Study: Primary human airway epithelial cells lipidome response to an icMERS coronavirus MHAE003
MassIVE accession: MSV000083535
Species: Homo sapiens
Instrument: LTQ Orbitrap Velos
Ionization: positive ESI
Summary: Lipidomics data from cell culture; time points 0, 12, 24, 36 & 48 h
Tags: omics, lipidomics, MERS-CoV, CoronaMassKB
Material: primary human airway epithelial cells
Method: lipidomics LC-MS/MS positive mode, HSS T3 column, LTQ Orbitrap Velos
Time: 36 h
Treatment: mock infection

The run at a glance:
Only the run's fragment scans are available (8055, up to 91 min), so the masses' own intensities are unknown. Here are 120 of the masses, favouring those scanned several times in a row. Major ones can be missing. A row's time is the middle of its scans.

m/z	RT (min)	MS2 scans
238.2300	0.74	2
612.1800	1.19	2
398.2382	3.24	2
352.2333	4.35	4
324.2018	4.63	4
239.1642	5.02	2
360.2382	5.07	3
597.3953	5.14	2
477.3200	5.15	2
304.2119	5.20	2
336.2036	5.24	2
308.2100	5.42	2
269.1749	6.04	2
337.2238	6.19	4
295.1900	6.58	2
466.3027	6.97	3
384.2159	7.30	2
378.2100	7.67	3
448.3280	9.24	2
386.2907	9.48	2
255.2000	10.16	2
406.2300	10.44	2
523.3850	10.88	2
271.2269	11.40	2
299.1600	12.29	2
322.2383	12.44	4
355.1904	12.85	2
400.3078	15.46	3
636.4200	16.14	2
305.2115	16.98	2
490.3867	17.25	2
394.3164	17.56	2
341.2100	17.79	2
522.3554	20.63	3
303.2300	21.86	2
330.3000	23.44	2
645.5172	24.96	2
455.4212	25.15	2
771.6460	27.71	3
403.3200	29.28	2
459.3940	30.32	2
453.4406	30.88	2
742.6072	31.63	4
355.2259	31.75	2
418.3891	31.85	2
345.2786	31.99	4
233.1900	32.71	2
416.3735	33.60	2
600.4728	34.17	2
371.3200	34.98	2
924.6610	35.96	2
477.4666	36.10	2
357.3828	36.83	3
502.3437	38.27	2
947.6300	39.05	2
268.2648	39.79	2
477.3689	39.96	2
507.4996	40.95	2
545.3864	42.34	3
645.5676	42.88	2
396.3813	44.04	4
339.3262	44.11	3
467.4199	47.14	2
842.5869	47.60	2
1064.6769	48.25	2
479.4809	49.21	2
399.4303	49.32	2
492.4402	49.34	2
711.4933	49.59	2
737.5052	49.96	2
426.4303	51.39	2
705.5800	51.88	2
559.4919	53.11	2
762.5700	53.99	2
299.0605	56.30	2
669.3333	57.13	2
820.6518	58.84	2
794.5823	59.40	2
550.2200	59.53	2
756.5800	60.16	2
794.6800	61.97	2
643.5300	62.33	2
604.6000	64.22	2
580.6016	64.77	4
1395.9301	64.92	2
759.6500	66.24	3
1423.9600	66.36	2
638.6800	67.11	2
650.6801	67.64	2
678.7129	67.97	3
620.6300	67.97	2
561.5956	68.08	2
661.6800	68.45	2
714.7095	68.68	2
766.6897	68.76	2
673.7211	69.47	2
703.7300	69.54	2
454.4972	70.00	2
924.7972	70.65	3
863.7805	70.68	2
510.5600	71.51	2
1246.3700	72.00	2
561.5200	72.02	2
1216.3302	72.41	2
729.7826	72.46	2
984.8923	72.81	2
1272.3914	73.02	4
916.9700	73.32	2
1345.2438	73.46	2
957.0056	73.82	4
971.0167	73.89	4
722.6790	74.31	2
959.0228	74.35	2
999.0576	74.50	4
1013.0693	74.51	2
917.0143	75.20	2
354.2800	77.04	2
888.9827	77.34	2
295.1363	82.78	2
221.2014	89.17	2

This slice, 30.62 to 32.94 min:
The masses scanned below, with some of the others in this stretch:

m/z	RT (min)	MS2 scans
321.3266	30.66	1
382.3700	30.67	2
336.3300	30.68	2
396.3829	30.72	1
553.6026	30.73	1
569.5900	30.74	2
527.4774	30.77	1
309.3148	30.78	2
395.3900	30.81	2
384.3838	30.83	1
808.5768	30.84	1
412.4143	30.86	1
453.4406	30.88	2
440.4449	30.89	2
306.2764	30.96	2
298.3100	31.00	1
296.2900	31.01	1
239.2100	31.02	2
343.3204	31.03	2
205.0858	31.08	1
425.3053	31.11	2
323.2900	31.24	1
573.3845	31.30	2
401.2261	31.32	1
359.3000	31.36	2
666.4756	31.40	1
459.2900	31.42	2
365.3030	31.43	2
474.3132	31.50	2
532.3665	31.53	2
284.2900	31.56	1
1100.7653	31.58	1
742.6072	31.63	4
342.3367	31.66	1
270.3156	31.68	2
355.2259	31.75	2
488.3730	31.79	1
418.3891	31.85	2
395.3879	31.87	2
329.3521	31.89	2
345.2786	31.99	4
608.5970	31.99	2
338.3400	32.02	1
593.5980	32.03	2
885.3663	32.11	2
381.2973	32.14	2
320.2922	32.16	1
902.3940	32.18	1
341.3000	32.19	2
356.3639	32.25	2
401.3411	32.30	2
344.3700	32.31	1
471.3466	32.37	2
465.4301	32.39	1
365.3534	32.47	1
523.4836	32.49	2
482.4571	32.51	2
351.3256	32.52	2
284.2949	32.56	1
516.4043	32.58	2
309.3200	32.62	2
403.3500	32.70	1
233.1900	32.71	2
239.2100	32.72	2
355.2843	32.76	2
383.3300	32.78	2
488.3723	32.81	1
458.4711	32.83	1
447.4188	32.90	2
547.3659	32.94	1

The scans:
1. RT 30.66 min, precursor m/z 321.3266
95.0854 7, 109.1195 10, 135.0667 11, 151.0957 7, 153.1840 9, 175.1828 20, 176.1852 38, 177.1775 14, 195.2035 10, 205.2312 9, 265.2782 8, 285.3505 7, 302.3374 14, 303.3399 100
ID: Tentative composition C21H41N2+. Some main peaks are unassigned, so the spectrum may be mixed.

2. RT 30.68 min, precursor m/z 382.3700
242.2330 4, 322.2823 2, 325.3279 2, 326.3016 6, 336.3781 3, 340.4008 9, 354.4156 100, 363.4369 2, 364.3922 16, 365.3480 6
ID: Composition C24H48NO2+; not identified further. A better scan would help confirm this. Some main peaks are unassigned, so the spectrum may be mixed.

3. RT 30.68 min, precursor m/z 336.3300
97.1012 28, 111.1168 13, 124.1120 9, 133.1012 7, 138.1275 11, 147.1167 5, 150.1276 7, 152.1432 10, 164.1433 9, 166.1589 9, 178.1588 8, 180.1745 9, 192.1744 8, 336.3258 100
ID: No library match. No formula scored well. Small ions: 133.1012 C10H13+, 124.1120 C8H14N+, 111.1168 C8H15+, 97.1012 C7H13+.

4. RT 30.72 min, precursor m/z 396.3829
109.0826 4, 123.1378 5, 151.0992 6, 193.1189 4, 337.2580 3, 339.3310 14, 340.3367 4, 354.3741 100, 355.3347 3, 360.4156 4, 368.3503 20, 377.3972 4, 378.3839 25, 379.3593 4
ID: Composition C25H50NO2+; not identified further. (p = 0.93). Class: Fatty Acyls.
Peaks:
- 354.3741 = C23H48NO+ (C2H2O lost)
- 368.3503 = C23H46NO2+ (C2H4 lost)
- 379.3593 = C25H47O2+ (NH3 lost)

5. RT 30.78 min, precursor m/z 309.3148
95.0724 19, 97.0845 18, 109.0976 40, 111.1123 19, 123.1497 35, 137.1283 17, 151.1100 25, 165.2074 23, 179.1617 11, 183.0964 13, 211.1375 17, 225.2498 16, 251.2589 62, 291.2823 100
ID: Composition C21H41O+; not identified further. A better scan would help confirm this. Some main peaks are unassigned, so the spectrum may be mixed.

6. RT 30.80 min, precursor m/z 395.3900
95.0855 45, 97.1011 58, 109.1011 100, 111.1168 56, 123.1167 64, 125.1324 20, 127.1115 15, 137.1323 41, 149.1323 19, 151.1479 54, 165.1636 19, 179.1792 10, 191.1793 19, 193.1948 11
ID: Likely formula C26H50O2 ([M+H]+, ion C26H51O2+). (p = 0.80).
Peaks:
- 95.0855 = C7H11+
- 97.1011 = C7H13+
- 109.1011 = C8H13+
- 111.1168 = C8H15+
- 123.1167 = C9H15+
- 125.1324 = C9H17+
- 127.1115 = C8H15O+
- 137.1323 = C10H17+
- 149.1323 = C11H17+
- 151.1479 = C11H19+
- 165.1636 = C12H21+
- 179.1792 = C13H23+
- 191.1793 = C14H23+
- 193.1948 = C14H25+

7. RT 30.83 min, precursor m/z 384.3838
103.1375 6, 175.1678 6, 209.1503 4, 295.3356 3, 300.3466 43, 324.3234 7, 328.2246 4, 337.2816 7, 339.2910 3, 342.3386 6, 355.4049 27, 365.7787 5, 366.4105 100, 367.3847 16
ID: Tentative composition C24H50NO2+. Some main peaks are unassigned, so the spectrum may be mixed.

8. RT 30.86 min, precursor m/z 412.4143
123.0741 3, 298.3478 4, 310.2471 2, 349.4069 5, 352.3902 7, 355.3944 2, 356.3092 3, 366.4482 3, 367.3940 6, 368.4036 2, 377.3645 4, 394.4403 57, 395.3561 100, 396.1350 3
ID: Tentative composition C26H54NO2+. A better scan would help confirm this. Some main peaks are unassigned, so the spectrum may be mixed.

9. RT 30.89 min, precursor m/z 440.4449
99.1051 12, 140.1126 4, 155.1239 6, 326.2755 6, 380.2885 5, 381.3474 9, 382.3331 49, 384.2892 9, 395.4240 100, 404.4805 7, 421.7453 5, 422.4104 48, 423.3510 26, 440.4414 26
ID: Tentative composition C28H58NO2+. (p = 0.59).
Peaks:
- 395.4240 = C27H55O+ (CH3NO lost)
- 440.4414 = precursor

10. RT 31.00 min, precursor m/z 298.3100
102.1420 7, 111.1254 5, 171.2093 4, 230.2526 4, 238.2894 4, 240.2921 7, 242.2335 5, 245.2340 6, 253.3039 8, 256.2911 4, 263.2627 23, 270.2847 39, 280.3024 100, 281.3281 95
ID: Tentative composition C19H40NO+. A better scan would help confirm this.

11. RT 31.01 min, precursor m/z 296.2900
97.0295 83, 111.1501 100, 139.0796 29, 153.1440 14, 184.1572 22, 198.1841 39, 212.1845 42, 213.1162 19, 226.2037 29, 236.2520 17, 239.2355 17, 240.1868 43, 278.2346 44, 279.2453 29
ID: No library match. No formula scored well.

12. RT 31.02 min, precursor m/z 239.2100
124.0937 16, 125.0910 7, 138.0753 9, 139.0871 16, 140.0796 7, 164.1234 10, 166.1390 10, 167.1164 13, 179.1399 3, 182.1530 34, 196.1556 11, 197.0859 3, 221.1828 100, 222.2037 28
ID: Composition C14H27N2O+; not identified further. A better scan would help confirm this. Some main peaks are unassigned, so the spectrum may be mixed.

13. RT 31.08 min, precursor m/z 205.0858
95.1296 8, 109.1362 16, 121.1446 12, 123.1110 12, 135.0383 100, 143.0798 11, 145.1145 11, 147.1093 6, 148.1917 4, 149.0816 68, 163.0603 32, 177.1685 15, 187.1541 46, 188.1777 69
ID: Tentative composition C12H13O3+. A better scan would help confirm this. Some main peaks are unassigned, so the spectrum may be mixed.

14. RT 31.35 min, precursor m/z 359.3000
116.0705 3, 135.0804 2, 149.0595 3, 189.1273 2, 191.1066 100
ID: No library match. Formula candidates: C18H39N4O3+, score 0.38.

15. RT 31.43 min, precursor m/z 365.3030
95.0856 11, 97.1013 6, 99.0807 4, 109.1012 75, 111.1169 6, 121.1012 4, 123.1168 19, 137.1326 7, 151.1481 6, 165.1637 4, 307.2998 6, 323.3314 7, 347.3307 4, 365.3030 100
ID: Tentative composition C23H41O3+. (p = 0.83).
Peaks:
- 95.0856 = C7H11+
- 97.1013 = C7H13+
- 99.0807 = C6H11O+
- 109.1012 = C8H13+
- 111.1169 = C8H15+
- 121.1012 = C9H13+
- 123.1168 = C9H15+
- 137.1326 = C10H17+
- 151.1481 = C11H19+
- 165.1637 = C12H21+
- 307.2998 = C21H39O+ (C2H2O2 lost)
- 365.3030 = precursor

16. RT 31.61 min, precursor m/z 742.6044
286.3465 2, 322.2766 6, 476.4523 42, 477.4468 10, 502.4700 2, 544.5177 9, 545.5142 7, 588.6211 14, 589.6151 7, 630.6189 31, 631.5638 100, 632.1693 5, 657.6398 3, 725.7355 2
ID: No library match. Formula candidates: C43H85NO6P+, score 0.14.

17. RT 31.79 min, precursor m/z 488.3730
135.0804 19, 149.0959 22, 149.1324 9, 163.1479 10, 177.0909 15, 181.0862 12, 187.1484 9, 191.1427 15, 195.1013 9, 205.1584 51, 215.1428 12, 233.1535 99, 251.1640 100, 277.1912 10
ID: Likely formula C30H46O4 ([M+NH4]+, ion C30H50NO4+). (p = 0.97).
Peaks:
- 135.0804 = C9H11O+
- 149.0959 = C10H13O+
- 149.1324 = C11H17+
- 163.1479 = C12H19+
- 177.0909 = C11H13O2+
- 181.0862 = C10H13O3+
- 187.1484 = C14H19+
- 191.1427 = C13H19O+
- 195.1013 = C11H15O3+
- 205.1584 = C14H21O+
- 215.1428 = C15H19O+
- 233.1535 = C15H21O2+
- 251.1640 = C15H23O3+

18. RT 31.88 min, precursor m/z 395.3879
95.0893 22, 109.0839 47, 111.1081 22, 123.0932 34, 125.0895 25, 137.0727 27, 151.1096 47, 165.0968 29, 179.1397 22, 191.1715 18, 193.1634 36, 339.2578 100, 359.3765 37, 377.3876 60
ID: Composition C26H51O2+; not identified further. A better scan would help confirm this. Some main peaks are unassigned, so the spectrum may be mixed.

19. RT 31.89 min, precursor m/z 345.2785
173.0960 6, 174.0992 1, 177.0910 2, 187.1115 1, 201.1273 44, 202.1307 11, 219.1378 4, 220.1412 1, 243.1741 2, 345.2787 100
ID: Composition C23H37O2+; not identified further. (p = 0.97).
Peaks:
- 173.0960 = C12H13O+ (C11H24O lost)
- 177.0910 = C11H13O2+ (C12H24 lost)
- 201.1273 = C14H17O+ (C9H20O lost)
- 219.1378 = C14H19O2+ (C9H18 lost)
- 243.1741 = C17H23O+ (C6H14O lost)
- 345.2787 = precursor

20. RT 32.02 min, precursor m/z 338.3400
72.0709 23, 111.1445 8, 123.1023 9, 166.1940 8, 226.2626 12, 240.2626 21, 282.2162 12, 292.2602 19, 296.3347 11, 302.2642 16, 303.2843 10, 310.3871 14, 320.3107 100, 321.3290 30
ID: Tentative composition C22H44NO+. A better scan would help confirm this. Some main peaks are unassigned, so the spectrum may be mixed.

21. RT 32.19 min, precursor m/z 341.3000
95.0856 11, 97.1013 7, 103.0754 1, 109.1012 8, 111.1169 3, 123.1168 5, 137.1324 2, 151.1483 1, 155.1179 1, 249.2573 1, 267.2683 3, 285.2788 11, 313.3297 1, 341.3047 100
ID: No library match. No formula scored well. Small ions: 151.1483 C11H19+, 137.1324 C10H17+, 123.1168 C9H15+, 111.1169 C8H15+, 109.1012 C8H13+, 97.1013 C7H13+, 95.0856 C7H11+.

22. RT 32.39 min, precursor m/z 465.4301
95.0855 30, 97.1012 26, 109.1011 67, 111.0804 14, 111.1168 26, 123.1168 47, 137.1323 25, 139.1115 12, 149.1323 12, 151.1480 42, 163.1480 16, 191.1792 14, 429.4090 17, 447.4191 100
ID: Composition C30H57O3+; not identified further. (p = 0.97).
Peaks:
- 95.0855 = C7H11+
- 97.1012 = C7H13+
- 109.1011 = C8H13+
- 111.0804 = C7H11O+
- 111.1168 = C8H15+
- 123.1168 = C9H15+
- 137.1323 = C10H17+
- 139.1115 = C9H15O+
- 149.1323 = C11H17+
- 151.1480 = C11H19+
- 163.1480 = C12H19+
- 191.1792 = C14H23+
- 429.4090 = C30H53O+ (2 H2O lost)
- 447.4191 = C30H55O2+ (H2O lost)

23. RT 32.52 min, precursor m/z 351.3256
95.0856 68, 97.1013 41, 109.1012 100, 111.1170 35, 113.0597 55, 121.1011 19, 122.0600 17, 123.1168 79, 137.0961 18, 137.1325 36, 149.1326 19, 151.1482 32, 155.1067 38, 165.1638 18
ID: Likely formula C23H42O2 ([M+H]+, ion C23H43O2+). (p = 0.73).
Peaks:
- 95.0856 = C7H11+
- 97.1013 = C7H13+
- 109.1012 = C8H13+
- 111.1170 = C8H15+
- 113.0597 = C6H9O2+
- 121.1011 = C9H13+
- 123.1168 = C9H15+
- 137.0961 = C9H13O+
- 137.1325 = C10H17+
- 149.1326 = C11H17+
- 151.1482 = C11H19+
- 155.1067 = C9H15O2+ (C14H28 lost)
- 165.1638 = C12H21+ (C11H22O2 lost)

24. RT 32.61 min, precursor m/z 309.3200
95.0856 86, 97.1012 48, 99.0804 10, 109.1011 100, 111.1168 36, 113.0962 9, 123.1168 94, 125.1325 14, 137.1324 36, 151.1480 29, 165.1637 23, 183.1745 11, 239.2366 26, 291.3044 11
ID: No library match. No formula scored well. Small ions: 109.1011 C8H13+, 97.1012 C7H13+, 95.0856 C7H11+.

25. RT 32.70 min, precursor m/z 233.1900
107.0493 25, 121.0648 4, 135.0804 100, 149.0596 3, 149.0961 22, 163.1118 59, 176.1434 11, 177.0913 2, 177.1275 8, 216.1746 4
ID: Composition C16H25O+; not identified further. (p = 1.00).
Peaks:
- 107.0493 = C7H7O+ (C9H18 lost)
- 121.0648 = C8H9O+ (C8H16 lost)
- 135.0804 = C9H11O+ (C7H14 lost)
- 149.0961 = C10H13O+ (C6H12 lost)
- 163.1118 = C11H15O+ (C5H10 lost)
- 177.1275 = C12H17O+ (C4H8 lost)
Possible structures for C16H24O [M+H]+ (probability):
- 6-ethoxy-1,1,4,4-tetramethyl-2,3-dihydronaphthalene, CCOc1ccc2c(c1)C(C)(C)CCC2(C)C, p=6%
- 3-ethyl-5,5,8,8-tetramethyl-6,7-dihydronaphthalen-2-ol, CCc1cc2c(cc1O)C(C)(C)CCC2(C)C, p=5%
- not listed, p=89%

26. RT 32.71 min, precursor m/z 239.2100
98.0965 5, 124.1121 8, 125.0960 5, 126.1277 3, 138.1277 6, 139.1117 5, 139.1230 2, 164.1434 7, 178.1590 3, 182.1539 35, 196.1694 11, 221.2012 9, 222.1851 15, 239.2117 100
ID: Composition C14H27N2O+; not identified further. (p = 0.95).
Peaks:
- 98.0965 = C6H12N+ (C8H15NO lost)
- 124.1121 = C8H14N+ (C6H13NO lost)
- 125.0960 = C8H13O+ (C6H14N2 lost)
- 126.1277 = C8H16N+ (C6H11NO lost)
- 138.1277 = C9H16N+ (C5H11NO lost)
- 139.1117 = C9H15O+ (C5H12N2 lost)
- 139.1230 = C8H15N2+ (C6H12O lost)
- 164.1434 = C11H18N+ (C3H9NO lost)
- 178.1590 = C12H20N+ (C2H7NO lost)
- 182.1539 = C11H20NO+ (C3H7N lost)
- 196.1694 = C12H22NO+ (C2H5N lost)
- 221.2012 = C14H25N2+ (H2O lost)
- 222.1851 = C14H24NO+ (NH3 lost)
- 239.2117 = precursor

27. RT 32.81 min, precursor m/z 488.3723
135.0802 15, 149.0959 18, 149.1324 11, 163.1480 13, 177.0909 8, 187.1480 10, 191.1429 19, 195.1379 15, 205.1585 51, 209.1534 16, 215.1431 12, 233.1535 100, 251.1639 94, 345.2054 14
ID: Likely formula C30H46O4 ([M+NH4]+, ion C30H50NO4+). (p = 0.98).
Peaks:
- 135.0802 = C9H11O+
- 149.0959 = C10H13O+
- 149.1324 = C11H17+
- 163.1480 = C12H19+
- 177.0909 = C11H13O2+
- 187.1480 = C14H19+
- 191.1429 = C13H19O+
- 195.1379 = C12H19O2+
- 205.1585 = C14H21O+
- 209.1534 = C13H21O2+
- 215.1431 = C15H19O+
- 233.1535 = C15H21O2+
- 251.1639 = C15H23O3+
- 345.2054 = C21H29O4+ (C9H21N lost)

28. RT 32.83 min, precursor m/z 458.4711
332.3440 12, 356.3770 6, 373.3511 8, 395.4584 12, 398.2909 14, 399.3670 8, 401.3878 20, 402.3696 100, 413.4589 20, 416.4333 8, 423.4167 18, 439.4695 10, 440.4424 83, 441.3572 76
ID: Composition C32H60N+; not identified further. A better scan would help confirm this.

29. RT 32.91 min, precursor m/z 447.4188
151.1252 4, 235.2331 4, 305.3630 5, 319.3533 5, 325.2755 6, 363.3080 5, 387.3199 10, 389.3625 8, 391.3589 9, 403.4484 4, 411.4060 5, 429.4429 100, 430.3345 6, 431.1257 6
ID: Tentative composition C30H55O2+. A better scan would help confirm this. Some main peaks are unassigned, so the spectrum may be mixed.

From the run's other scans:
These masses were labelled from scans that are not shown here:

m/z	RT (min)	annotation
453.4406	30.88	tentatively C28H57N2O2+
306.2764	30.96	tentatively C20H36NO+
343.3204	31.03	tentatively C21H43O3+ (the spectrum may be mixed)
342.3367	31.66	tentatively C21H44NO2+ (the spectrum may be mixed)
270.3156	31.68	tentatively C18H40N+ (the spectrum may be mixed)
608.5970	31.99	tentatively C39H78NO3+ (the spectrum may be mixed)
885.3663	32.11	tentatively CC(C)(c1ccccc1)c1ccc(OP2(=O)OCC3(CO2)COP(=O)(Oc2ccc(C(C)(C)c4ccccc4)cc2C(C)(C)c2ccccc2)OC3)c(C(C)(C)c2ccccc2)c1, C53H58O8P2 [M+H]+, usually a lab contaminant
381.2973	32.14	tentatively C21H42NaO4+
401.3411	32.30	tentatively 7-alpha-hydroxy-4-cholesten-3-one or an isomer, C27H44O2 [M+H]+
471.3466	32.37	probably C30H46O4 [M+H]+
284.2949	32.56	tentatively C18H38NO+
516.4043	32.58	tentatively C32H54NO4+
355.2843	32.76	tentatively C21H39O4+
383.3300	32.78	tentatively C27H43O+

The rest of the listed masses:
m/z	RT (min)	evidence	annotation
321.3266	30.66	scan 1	tentatively C21H41N2+ (the spectrum may be mixed)
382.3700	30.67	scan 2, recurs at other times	probably C24H48NO2+ (the spectrum may be mixed) (perhaps background, or a peak's tail)
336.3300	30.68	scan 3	not assigned
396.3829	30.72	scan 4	C25H50NO2+
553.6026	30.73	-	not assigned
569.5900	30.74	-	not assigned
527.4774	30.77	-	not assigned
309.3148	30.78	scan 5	probably C21H41O+ (the spectrum may be mixed)
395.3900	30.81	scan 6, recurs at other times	probably C26H50O2 [M+H]+ (perhaps background, or a peak's tail)
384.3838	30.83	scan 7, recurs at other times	tentatively C24H50NO2+ (the spectrum may be mixed) (perhaps background, or a peak's tail)
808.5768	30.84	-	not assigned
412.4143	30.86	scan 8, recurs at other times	tentatively C26H54NO2+ (the spectrum may be mixed) (perhaps background, or a peak's tail)
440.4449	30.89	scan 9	tentatively C28H58NO2+
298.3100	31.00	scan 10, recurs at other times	tentatively C19H40NO+ (perhaps background, or a peak's tail)
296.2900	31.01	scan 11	not assigned
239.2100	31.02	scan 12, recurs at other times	probably C14H27N2O+ (the spectrum may be mixed) (perhaps background, or a peak's tail)
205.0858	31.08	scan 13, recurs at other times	tentatively C12H13O3+ (the spectrum may be mixed) (perhaps background, or a peak's tail)
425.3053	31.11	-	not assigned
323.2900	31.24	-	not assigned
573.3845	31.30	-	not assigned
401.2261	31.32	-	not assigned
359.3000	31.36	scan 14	not assigned
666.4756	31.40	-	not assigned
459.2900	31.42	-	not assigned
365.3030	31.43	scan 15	tentatively C23H41O3+
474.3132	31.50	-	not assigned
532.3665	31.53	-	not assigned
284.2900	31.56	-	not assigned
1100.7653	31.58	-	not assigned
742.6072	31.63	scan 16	not assigned
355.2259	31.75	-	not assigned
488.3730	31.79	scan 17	probably C30H46O4 [M+NH4]+
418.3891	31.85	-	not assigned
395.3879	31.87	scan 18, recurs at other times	probably C26H51O2+ (the spectrum may be mixed) (perhaps background, or a peak's tail)
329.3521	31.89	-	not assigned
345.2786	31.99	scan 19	C23H37O2+
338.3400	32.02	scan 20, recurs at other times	tentatively C22H44NO+ (the spectrum may be mixed) (perhaps background, or a peak's tail)
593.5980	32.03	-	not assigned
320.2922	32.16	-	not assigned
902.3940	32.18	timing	probably [M+NH4]+ of the molecule that gives 885.3663 (C53H58O8P2), usually a lab contaminant
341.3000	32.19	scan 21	not assigned
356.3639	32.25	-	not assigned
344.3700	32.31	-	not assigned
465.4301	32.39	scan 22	C30H57O3+
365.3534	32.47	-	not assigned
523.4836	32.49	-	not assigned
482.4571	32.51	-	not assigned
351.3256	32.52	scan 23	probably C23H42O2 [M+H]+
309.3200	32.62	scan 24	not assigned
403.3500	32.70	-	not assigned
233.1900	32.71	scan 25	C16H25O+
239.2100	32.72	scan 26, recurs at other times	C14H27N2O+ (perhaps background, or a peak's tail)
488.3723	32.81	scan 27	probably C30H46O4 [M+NH4]+
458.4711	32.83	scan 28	probably C32H60N+
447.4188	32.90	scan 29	tentatively C30H55O2+ (the spectrum may be mixed)
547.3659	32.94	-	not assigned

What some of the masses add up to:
- At 32.11 min, 2 masses probably come from one molecule, tentatively CC(C)(c1ccccc1)c1ccc(OP2(=O)OCC3(CO2)COP(=O)(Oc2ccc(C(C)(C)c4ccccc4)cc2C(C)(C)c2ccccc2)OC3)c(C(C)(C)c2ccccc2)c1 (C53H58O8P2), usually a lab contaminant: 885.3663 [M+H]+ and 902.3940 [M+NH4]+.